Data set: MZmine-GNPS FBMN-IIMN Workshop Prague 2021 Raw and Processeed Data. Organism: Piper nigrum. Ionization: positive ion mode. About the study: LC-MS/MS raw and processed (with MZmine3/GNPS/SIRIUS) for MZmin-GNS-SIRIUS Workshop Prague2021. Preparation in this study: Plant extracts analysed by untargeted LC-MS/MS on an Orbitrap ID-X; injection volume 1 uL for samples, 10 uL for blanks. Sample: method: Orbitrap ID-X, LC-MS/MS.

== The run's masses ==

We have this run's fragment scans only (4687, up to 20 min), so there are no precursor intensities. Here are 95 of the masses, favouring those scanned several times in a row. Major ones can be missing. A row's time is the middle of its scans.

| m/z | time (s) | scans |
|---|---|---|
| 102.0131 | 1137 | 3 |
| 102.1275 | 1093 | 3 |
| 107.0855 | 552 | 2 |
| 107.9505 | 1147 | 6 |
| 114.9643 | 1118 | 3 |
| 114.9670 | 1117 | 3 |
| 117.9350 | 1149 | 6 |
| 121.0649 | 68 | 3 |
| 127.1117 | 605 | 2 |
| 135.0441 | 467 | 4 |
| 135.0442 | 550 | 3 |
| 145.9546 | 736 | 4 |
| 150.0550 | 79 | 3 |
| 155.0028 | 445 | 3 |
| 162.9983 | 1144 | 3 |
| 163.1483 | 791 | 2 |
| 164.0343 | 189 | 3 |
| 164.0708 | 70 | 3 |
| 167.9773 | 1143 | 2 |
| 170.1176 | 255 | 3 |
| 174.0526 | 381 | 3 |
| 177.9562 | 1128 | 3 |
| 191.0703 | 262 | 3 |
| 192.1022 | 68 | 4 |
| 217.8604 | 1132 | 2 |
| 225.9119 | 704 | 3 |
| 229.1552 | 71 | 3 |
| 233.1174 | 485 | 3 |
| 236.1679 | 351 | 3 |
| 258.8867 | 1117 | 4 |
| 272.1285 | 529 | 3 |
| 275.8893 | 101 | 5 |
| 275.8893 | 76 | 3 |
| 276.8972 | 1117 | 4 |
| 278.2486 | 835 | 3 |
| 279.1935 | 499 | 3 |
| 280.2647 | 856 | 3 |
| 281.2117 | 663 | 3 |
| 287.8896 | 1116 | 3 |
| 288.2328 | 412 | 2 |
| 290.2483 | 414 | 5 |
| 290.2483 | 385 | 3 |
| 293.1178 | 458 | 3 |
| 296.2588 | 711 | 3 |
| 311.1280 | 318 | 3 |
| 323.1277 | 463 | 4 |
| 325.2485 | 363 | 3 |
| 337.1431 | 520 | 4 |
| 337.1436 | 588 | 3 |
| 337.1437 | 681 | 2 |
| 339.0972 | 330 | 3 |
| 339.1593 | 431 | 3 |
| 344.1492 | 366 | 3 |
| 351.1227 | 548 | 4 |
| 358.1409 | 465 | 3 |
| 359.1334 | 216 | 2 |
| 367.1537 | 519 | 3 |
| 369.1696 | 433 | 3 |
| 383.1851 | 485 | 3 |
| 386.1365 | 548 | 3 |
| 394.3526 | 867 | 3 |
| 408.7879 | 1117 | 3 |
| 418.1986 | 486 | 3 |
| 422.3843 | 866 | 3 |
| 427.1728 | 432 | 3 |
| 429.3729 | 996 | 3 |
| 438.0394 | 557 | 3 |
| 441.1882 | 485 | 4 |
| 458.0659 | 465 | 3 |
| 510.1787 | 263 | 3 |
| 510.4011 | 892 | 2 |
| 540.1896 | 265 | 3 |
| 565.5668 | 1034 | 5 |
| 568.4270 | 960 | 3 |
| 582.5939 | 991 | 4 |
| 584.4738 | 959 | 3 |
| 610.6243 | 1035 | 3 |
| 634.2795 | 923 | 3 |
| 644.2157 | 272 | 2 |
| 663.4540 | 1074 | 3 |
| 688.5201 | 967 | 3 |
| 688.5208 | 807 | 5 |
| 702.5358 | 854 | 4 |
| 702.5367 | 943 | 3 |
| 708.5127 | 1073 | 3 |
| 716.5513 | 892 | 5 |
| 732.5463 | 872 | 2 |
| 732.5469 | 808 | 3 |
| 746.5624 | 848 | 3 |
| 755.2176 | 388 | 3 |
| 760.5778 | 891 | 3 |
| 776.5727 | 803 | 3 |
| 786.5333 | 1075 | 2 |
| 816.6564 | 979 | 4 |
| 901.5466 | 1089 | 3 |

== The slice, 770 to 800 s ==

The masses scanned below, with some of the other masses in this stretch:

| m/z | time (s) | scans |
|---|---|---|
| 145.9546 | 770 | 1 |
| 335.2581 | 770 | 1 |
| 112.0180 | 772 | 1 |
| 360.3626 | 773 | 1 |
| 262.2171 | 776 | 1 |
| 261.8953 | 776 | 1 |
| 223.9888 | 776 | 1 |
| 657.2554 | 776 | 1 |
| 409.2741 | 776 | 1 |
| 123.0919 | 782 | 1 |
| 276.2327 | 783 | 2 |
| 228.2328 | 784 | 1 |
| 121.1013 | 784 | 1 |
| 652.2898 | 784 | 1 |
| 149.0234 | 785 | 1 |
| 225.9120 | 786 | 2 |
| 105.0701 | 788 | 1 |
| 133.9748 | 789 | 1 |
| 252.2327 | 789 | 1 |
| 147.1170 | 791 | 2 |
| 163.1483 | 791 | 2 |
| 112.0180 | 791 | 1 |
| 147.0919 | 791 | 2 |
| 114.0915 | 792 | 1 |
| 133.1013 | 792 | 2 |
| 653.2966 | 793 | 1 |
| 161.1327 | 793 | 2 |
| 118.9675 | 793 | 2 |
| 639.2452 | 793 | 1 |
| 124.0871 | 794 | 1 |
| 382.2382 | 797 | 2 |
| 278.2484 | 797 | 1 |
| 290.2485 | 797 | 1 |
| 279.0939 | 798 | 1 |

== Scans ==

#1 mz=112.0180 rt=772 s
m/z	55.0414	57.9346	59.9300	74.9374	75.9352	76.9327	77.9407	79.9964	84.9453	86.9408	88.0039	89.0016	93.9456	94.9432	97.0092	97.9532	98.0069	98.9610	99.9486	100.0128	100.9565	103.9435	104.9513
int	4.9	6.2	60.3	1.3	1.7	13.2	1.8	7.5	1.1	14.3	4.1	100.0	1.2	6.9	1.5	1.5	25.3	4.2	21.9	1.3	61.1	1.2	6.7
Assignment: Reads as inorganic or metal-containing ion.

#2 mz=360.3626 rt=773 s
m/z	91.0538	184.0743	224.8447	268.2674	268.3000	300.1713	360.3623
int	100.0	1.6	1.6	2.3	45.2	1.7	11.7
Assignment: Ion formula C25H46N+; adduct and structure open.
Peak formulas, by exact mass:
- 360.3623 = C25H46N+ (precursor)
- 268.3000 = C18H38N+
- 91.0538 = C7H7+

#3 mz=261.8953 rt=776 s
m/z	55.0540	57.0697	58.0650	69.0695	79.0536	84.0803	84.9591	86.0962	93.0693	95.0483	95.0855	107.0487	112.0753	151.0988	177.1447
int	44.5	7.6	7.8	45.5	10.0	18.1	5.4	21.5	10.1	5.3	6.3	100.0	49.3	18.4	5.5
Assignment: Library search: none. No confident formula. Small ions: 58.0650 C3H8N+, 57.0697 C4H9+, 55.0540 C4H7+.

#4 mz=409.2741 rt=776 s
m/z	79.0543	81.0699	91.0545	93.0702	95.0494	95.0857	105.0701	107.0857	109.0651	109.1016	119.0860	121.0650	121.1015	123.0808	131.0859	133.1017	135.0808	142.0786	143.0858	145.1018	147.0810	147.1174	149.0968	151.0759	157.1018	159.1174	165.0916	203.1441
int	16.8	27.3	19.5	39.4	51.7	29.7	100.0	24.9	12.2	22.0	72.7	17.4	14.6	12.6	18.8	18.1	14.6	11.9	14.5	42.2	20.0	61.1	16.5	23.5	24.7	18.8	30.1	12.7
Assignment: Likely formula C27H36O3 ([M+H]+, ion C27H37O3+).
Peak formulas, by exact mass:
- 143.0858 = C11H11+
- 135.0808 = C9H11O+
- 133.1017 = C10H13+
- 131.0859 = C10H11+
- 123.0808 = C8H11O+
- 121.1015 = C9H13+
- 121.0650 = C8H9O+
- 119.0860 = C9H11+
- 109.1016 = C8H13+
- 109.0651 = C7H9O+
- 107.0857 = C8H11+
- 105.0701 = C8H9+
- 95.0857 = C7H11+
- 95.0494 = C6H7O+
- 93.0702 = C7H9+
- 91.0545 = C7H7+
- 81.0699 = C6H9+
- 79.0543 = C6H7+
Ranked candidates for C27H36O3 [M+H]+:
- Apo-10'-violaxanthal, CC(C=CC=O)=CC=CC=C(C)C=CC=C(C)C=CC12OC1(C)CC(O)CC2(C)C 0.23
- CC(C=CC=O)=CC=CC=C(C)C=CC=C(C)C1C=C2C(C)(C)CC(O)CC2(C)O1 (in silico) 0.05
- CC(=O)CCCC(C)(C)C(=O)C=CC(C)=CC=CC(C)=CC=CC=C(C)C=CC=O 0.03
- something else 0.69

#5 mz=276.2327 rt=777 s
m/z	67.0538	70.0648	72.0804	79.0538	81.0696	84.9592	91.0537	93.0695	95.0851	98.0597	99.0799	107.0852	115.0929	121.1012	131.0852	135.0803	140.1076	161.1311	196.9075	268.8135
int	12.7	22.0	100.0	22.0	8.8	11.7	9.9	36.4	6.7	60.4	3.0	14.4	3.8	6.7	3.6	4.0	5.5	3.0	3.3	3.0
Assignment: Tentatively the lipid FA 14:3 amide of pyrrolidine (C18H29NO, [M+H]+).
Peak formulas, by exact mass:
- 140.1076 = C8H14NO+
- 121.1012 = C9H13+
- 107.0852 = C8H11+
- 98.0597 = C5H8NO+
- 95.0851 = C7H11+
- 93.0695 = C7H9+
- 91.0537 = C7H7+
- 81.0696 = C6H9+
- 79.0538 = C6H7+
- 72.0804 = C4H10N+
- 70.0648 = C4H8N+
- 67.0538 = C5H7+

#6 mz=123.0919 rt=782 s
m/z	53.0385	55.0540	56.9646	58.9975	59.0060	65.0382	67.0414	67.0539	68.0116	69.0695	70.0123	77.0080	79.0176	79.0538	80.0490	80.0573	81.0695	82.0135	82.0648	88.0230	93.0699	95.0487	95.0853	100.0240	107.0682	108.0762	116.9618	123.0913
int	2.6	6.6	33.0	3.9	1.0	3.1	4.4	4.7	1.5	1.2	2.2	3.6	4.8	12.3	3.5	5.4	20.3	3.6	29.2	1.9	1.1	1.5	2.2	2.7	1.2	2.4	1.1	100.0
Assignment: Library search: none. No confident formula. Small ions: 95.0853 C7H11+, 82.0648 C5H8N+, 81.0695 C6H9+, 80.0490 C5H6N+, 79.0538 C6H7+, 67.0539 C5H7+, 65.0382 C5H5+, 55.0540 C4H7+, 53.0385 C4H5+.

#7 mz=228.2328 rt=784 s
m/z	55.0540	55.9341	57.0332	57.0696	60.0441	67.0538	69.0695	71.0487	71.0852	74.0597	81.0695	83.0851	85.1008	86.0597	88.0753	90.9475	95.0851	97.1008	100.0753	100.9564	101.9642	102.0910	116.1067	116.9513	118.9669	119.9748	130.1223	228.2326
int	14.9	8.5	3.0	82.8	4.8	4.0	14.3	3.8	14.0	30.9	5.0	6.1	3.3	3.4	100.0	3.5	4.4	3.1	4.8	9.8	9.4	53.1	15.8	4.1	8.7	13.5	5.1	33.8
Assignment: [M+H]+ of C14H29NO: Tetradecanamide, CCCCCCCCCCCCCC(N)=O, or an isomer much like it.
Peak formulas, by exact mass:
- 228.2326 = C14H30NO+ (precursor)
- 130.1223 = C7H16NO+
- 116.1067 = C6H14NO+
- 102.0910 = C5H12NO+
- 100.0753 = C5H10NO+
- 95.0851 = C7H11+
- 88.0753 = C4H10NO+
- 83.0851 = C6H11+
- 81.0695 = C6H9+
- 74.0597 = C3H8NO+
- 71.0852 = C5H11+
- 69.0695 = C5H9+
- 60.0441 = C2H6NO+
- 57.0696 = C4H9+
- 55.0540 = C4H7+

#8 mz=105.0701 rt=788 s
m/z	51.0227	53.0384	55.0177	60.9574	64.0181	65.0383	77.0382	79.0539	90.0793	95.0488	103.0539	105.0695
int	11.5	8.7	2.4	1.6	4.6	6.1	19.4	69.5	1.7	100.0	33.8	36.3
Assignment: Ion formula C8H9+; adduct and structure open.

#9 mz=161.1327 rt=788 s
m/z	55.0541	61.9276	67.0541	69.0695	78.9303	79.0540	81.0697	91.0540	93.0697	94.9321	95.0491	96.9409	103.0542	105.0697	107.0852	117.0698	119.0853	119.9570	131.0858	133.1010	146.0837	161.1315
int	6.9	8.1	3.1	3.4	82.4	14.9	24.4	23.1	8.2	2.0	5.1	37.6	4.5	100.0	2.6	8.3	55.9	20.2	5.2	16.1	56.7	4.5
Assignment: Tentative composition C12H17+.
Peak formulas, by exact mass:
- 161.1315 = C12H17+ (precursor)
- 133.1010 = C10H13+
- 131.0858 = C10H11+
- 119.0853 = C9H11+
- 117.0698 = C9H9+
- 105.0697 = C8H9+
- 103.0542 = C8H7+
- 93.0697 = C7H9+
- 91.0540 = C7H7+
- 81.0697 = C6H9+
- 79.0540 = C6H7+
- 55.0541 = C4H7+
Ranked candidates for C12H18O [M+H-H2O]+:
- 1-ethenyl-2-methyl-5-prop-1-en-2-ylcyclohex-2-en-1-ol, C=CC1(O)CC(C(=C)C)CC=C1C 0.13
- CC1(C)C2CC=C(C3(O)CC3)C1C2 0.12
- 3-(6,6-dimethyl-2-bicyclo[3.1.1]hept-2-enyl)prop-2-en-1-ol, CC1(C)C2CC=C(C=CCO)C1C2 0.03
- something else 0.72

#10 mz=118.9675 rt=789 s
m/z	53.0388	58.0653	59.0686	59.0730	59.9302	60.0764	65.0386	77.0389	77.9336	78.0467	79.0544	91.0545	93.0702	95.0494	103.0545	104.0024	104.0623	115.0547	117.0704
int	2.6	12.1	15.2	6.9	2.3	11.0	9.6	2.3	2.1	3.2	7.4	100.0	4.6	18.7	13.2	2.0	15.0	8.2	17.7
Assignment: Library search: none. No confident formula.

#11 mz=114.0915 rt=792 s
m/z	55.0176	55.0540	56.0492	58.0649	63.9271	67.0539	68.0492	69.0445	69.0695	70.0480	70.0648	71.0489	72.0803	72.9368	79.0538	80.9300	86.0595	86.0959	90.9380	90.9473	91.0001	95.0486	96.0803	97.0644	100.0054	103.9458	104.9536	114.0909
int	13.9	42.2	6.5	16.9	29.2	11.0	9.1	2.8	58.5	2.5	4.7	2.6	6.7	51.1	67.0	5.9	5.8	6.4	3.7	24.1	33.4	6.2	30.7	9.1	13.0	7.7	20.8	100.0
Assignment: Likely formula C6H11NO ([M+H]+, ion C6H12NO+).
Peak formulas, by exact mass:
- 114.0909 = C6H12NO+ (precursor)
- 97.0644 = C6H9O+
- 96.0803 = C6H10N+
- 86.0959 = C5H12N+
- 86.0595 = C4H8NO+
- 79.0538 = C6H7+
- 72.0803 = C4H10N+
- 70.0648 = C4H8N+
- 69.0695 = C5H9+
- 68.0492 = C4H6N+
- 67.0539 = C5H7+
- 58.0649 = C3H8N+
- 56.0492 = C3H6N+
- 55.0540 = C4H7+
- 55.0176 = C3H3O+
Ranked candidates:
- Caprolactam, OC1=NCCCCC1 as [M+H]+ 0.12
- Aminocaproic acid, NCCCCCC(=O)O as [M+H-H2O]+ 0.04
- Leucine, CC(C)CC(N)C(=O)O as [M+H-H2O]+ 0.04
- 3-iminohexan-2-one, CCCC(=N)C(C)=O as [M+H]+ 0.03
- something else 0.77

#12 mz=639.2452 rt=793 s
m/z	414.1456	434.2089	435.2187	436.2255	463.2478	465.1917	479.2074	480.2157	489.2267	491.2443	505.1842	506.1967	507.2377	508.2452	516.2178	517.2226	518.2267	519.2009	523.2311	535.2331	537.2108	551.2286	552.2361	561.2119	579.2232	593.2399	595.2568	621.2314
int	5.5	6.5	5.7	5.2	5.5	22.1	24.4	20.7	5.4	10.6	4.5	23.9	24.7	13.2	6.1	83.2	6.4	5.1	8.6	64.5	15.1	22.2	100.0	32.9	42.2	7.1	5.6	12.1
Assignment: Likely formula C35H34N4O8 ([M+H]+, ion C35H35N4O8+).
Peak formulas, by exact mass:
- 621.2314 = C35H33N4O7+
- 593.2399 = C34H33N4O6+
- 579.2232 = C33H31N4O6+
- 561.2119 = C33H29N4O5+
- 552.2361 = C34H34NO6+
- 537.2108 = C31H29N4O5+
- 506.1967 = C32H28NO5+
- 480.2157 = C31H30NO4+
- 479.2074 = C29H27N4O3+
- 465.1917 = C28H25N4O3+
- 436.2255 = C30H30NO2+

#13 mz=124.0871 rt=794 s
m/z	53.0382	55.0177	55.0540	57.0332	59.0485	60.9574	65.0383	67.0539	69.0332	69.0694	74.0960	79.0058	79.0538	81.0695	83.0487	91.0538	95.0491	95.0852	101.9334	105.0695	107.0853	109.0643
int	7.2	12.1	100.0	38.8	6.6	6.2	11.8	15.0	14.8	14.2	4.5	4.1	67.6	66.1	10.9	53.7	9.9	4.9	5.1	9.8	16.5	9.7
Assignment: Likely formula C6H9N3 ([M+H]+, ion C6H10N3+).

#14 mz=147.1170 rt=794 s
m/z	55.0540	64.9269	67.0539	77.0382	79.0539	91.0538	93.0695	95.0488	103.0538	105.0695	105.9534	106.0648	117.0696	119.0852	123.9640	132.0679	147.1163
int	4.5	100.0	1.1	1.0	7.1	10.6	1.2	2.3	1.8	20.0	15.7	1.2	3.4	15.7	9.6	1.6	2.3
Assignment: Ion formula C11H15+; adduct and structure open. Much of the strong signal is not assigned to this ion.

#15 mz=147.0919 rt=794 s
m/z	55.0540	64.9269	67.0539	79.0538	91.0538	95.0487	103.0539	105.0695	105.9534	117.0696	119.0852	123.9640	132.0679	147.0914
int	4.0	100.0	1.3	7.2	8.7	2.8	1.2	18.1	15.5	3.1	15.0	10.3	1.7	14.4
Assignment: Likely formula C9H10N2 ([M+H]+, ion C9H11N2+). Much of the strong signal is not assigned to this ion.

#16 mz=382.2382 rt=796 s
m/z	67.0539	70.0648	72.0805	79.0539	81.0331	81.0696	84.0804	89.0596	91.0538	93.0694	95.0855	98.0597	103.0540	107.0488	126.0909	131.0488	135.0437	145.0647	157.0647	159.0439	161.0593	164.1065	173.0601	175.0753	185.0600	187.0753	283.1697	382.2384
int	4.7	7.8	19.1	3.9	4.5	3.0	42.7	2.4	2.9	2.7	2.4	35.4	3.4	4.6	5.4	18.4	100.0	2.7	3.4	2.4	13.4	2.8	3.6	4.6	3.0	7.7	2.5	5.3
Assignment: [M+H]+ of C24H31NO3; a weak lead is O=C(C=CC=CCCCCCCC=Cc1ccc2c(c1)OCO2)N1CCCC1 or something close to it. Likely class: Benzodioxoles.
Peak formulas, by exact mass:
- 382.2384 = C24H32NO3+ (precursor)
- 187.0753 = C12H11O2+
- 175.0753 = C11H11O2+
- 161.0593 = C10H9O2+
- 135.0437 = C8H7O2+
- 131.0488 = C9H7O+
- 126.0909 = C7H12NO+
- 107.0488 = C7H7O+
- 98.0597 = C5H8NO+
- 84.0804 = C5H10N+
- 81.0331 = C5H5O+
- 72.0805 = C4H10N+
- 70.0648 = C4H8N+
- 67.0539 = C5H7+
Ranked candidates for C24H31NO3 [M+H]+:
- O=C(C=CC=CCCCCCCC=Cc1ccc2c(c1)OCO2)N1CCCC1 0.19
- CC(C)CNC(=O)C=CC=CC=CCCCCC=Cc1ccc2c(c1)OCO2 (in silico) 0.04
- something else 0.77

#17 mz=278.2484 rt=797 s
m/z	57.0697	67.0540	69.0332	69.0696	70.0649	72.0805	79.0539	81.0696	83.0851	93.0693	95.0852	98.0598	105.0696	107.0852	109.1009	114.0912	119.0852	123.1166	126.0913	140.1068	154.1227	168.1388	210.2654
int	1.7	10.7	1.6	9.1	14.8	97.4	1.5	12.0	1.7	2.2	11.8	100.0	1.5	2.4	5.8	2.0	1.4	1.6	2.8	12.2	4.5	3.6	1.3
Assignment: Probably FA 14:2 amide of pyrrolidine, C18H31NO, as [M+H]+.
Peak formulas, by exact mass:
- 154.1227 = C9H16NO+
- 140.1068 = C8H14NO+
- 109.1009 = C8H13+
- 98.0598 = C5H8NO+
- 95.0852 = C7H11+
- 81.0696 = C6H9+
- 72.0805 = C4H10N+
- 70.0649 = C4H8N+
- 69.0696 = C5H9+
- 67.0540 = C5H7+

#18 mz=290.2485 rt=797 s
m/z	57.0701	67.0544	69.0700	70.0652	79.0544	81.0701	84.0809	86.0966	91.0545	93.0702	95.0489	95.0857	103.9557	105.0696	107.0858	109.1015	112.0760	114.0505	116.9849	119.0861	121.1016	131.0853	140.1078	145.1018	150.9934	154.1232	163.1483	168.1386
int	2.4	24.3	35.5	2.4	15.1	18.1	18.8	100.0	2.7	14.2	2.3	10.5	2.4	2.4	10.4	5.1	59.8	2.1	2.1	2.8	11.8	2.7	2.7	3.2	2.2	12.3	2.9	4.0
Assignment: Tentatively the lipid FA 14:3 amide of piperidine (C19H31NO, [M+H]+).
Peak formulas, by exact mass:
- 168.1386 = C10H18NO+
- 121.1016 = C9H13+
- 112.0760 = C6H10NO+
- 109.1015 = C8H13+
- 107.0858 = C8H11+
- 95.0857 = C7H11+
- 93.0702 = C7H9+
- 86.0966 = C5H12N+
- 84.0809 = C5H10N+
- 81.0701 = C6H9+
- 79.0544 = C6H7+
- 69.0700 = C5H9+
- 67.0544 = C5H7+

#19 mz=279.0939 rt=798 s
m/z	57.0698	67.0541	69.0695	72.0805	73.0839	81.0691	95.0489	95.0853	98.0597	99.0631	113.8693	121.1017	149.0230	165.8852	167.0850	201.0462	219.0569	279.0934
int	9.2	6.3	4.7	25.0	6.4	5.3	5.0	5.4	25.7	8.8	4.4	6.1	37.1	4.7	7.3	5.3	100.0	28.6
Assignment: Tentative composition C18H16OP+. Much of the strong signal is not assigned to this ion.

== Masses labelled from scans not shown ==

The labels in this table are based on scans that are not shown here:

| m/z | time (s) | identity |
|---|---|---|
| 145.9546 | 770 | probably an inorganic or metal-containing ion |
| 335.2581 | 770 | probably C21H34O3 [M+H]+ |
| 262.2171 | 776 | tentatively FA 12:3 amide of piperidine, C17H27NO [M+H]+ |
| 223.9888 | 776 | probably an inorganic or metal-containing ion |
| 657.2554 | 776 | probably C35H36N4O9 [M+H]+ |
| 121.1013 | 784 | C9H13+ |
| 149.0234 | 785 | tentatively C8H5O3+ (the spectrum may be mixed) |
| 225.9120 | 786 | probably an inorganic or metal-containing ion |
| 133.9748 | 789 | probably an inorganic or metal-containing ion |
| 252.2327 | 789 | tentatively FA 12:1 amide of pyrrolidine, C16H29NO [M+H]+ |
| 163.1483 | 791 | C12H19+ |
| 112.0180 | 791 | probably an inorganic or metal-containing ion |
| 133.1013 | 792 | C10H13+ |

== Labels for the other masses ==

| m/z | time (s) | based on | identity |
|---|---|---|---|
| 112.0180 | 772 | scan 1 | probably an inorganic or metal-containing ion |
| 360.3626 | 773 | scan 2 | C25H46N+ |
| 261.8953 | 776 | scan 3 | unlabelled |
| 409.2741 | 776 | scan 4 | probably C27H36O3 [M+H]+ |
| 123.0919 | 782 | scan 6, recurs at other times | unlabelled (perhaps background, or a peak's tail) |
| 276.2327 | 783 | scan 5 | tentatively FA 14:3 amide of pyrrolidine, C18H29NO [M+H]+ |
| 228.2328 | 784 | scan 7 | Tetradecanamide or an isomer, C14H29NO [M+H]+, usually a lab contaminant |
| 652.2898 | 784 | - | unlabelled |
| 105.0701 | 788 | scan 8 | probably C8H9+ |
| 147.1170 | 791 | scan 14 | probably C11H15+ (the spectrum may be mixed) |
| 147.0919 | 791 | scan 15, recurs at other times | probably C9H10N2 [M+H]+ (the spectrum may be mixed) (perhaps background, or a peak's tail) |
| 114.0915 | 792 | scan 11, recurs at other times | probably C6H11NO [M+H]+ (perhaps background, or a peak's tail) |
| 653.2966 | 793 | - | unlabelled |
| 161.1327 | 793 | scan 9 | tentatively C12H17+ |
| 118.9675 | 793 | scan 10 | unlabelled |
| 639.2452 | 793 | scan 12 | probably C35H34N4O8 [M+H]+ |
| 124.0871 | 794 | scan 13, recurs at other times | probably C6H9N3 [M+H]+ (perhaps background, or a peak's tail) |
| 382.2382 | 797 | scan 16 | tentatively O=C(C=CC=CCCCCCCC=Cc1ccc2c(c1)OCO2)N1CCCC1 or an isomer, C24H31NO3 [M+H]+ |
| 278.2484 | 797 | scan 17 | likely FA 14:2 amide of pyrrolidine, C18H31NO [M+H]+ |
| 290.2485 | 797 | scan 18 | tentatively FA 14:3 amide of piperidine, C19H31NO [M+H]+ |
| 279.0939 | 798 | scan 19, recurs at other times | tentatively C18H16OP+ (the spectrum may be mixed) (perhaps background, or a peak's tail) |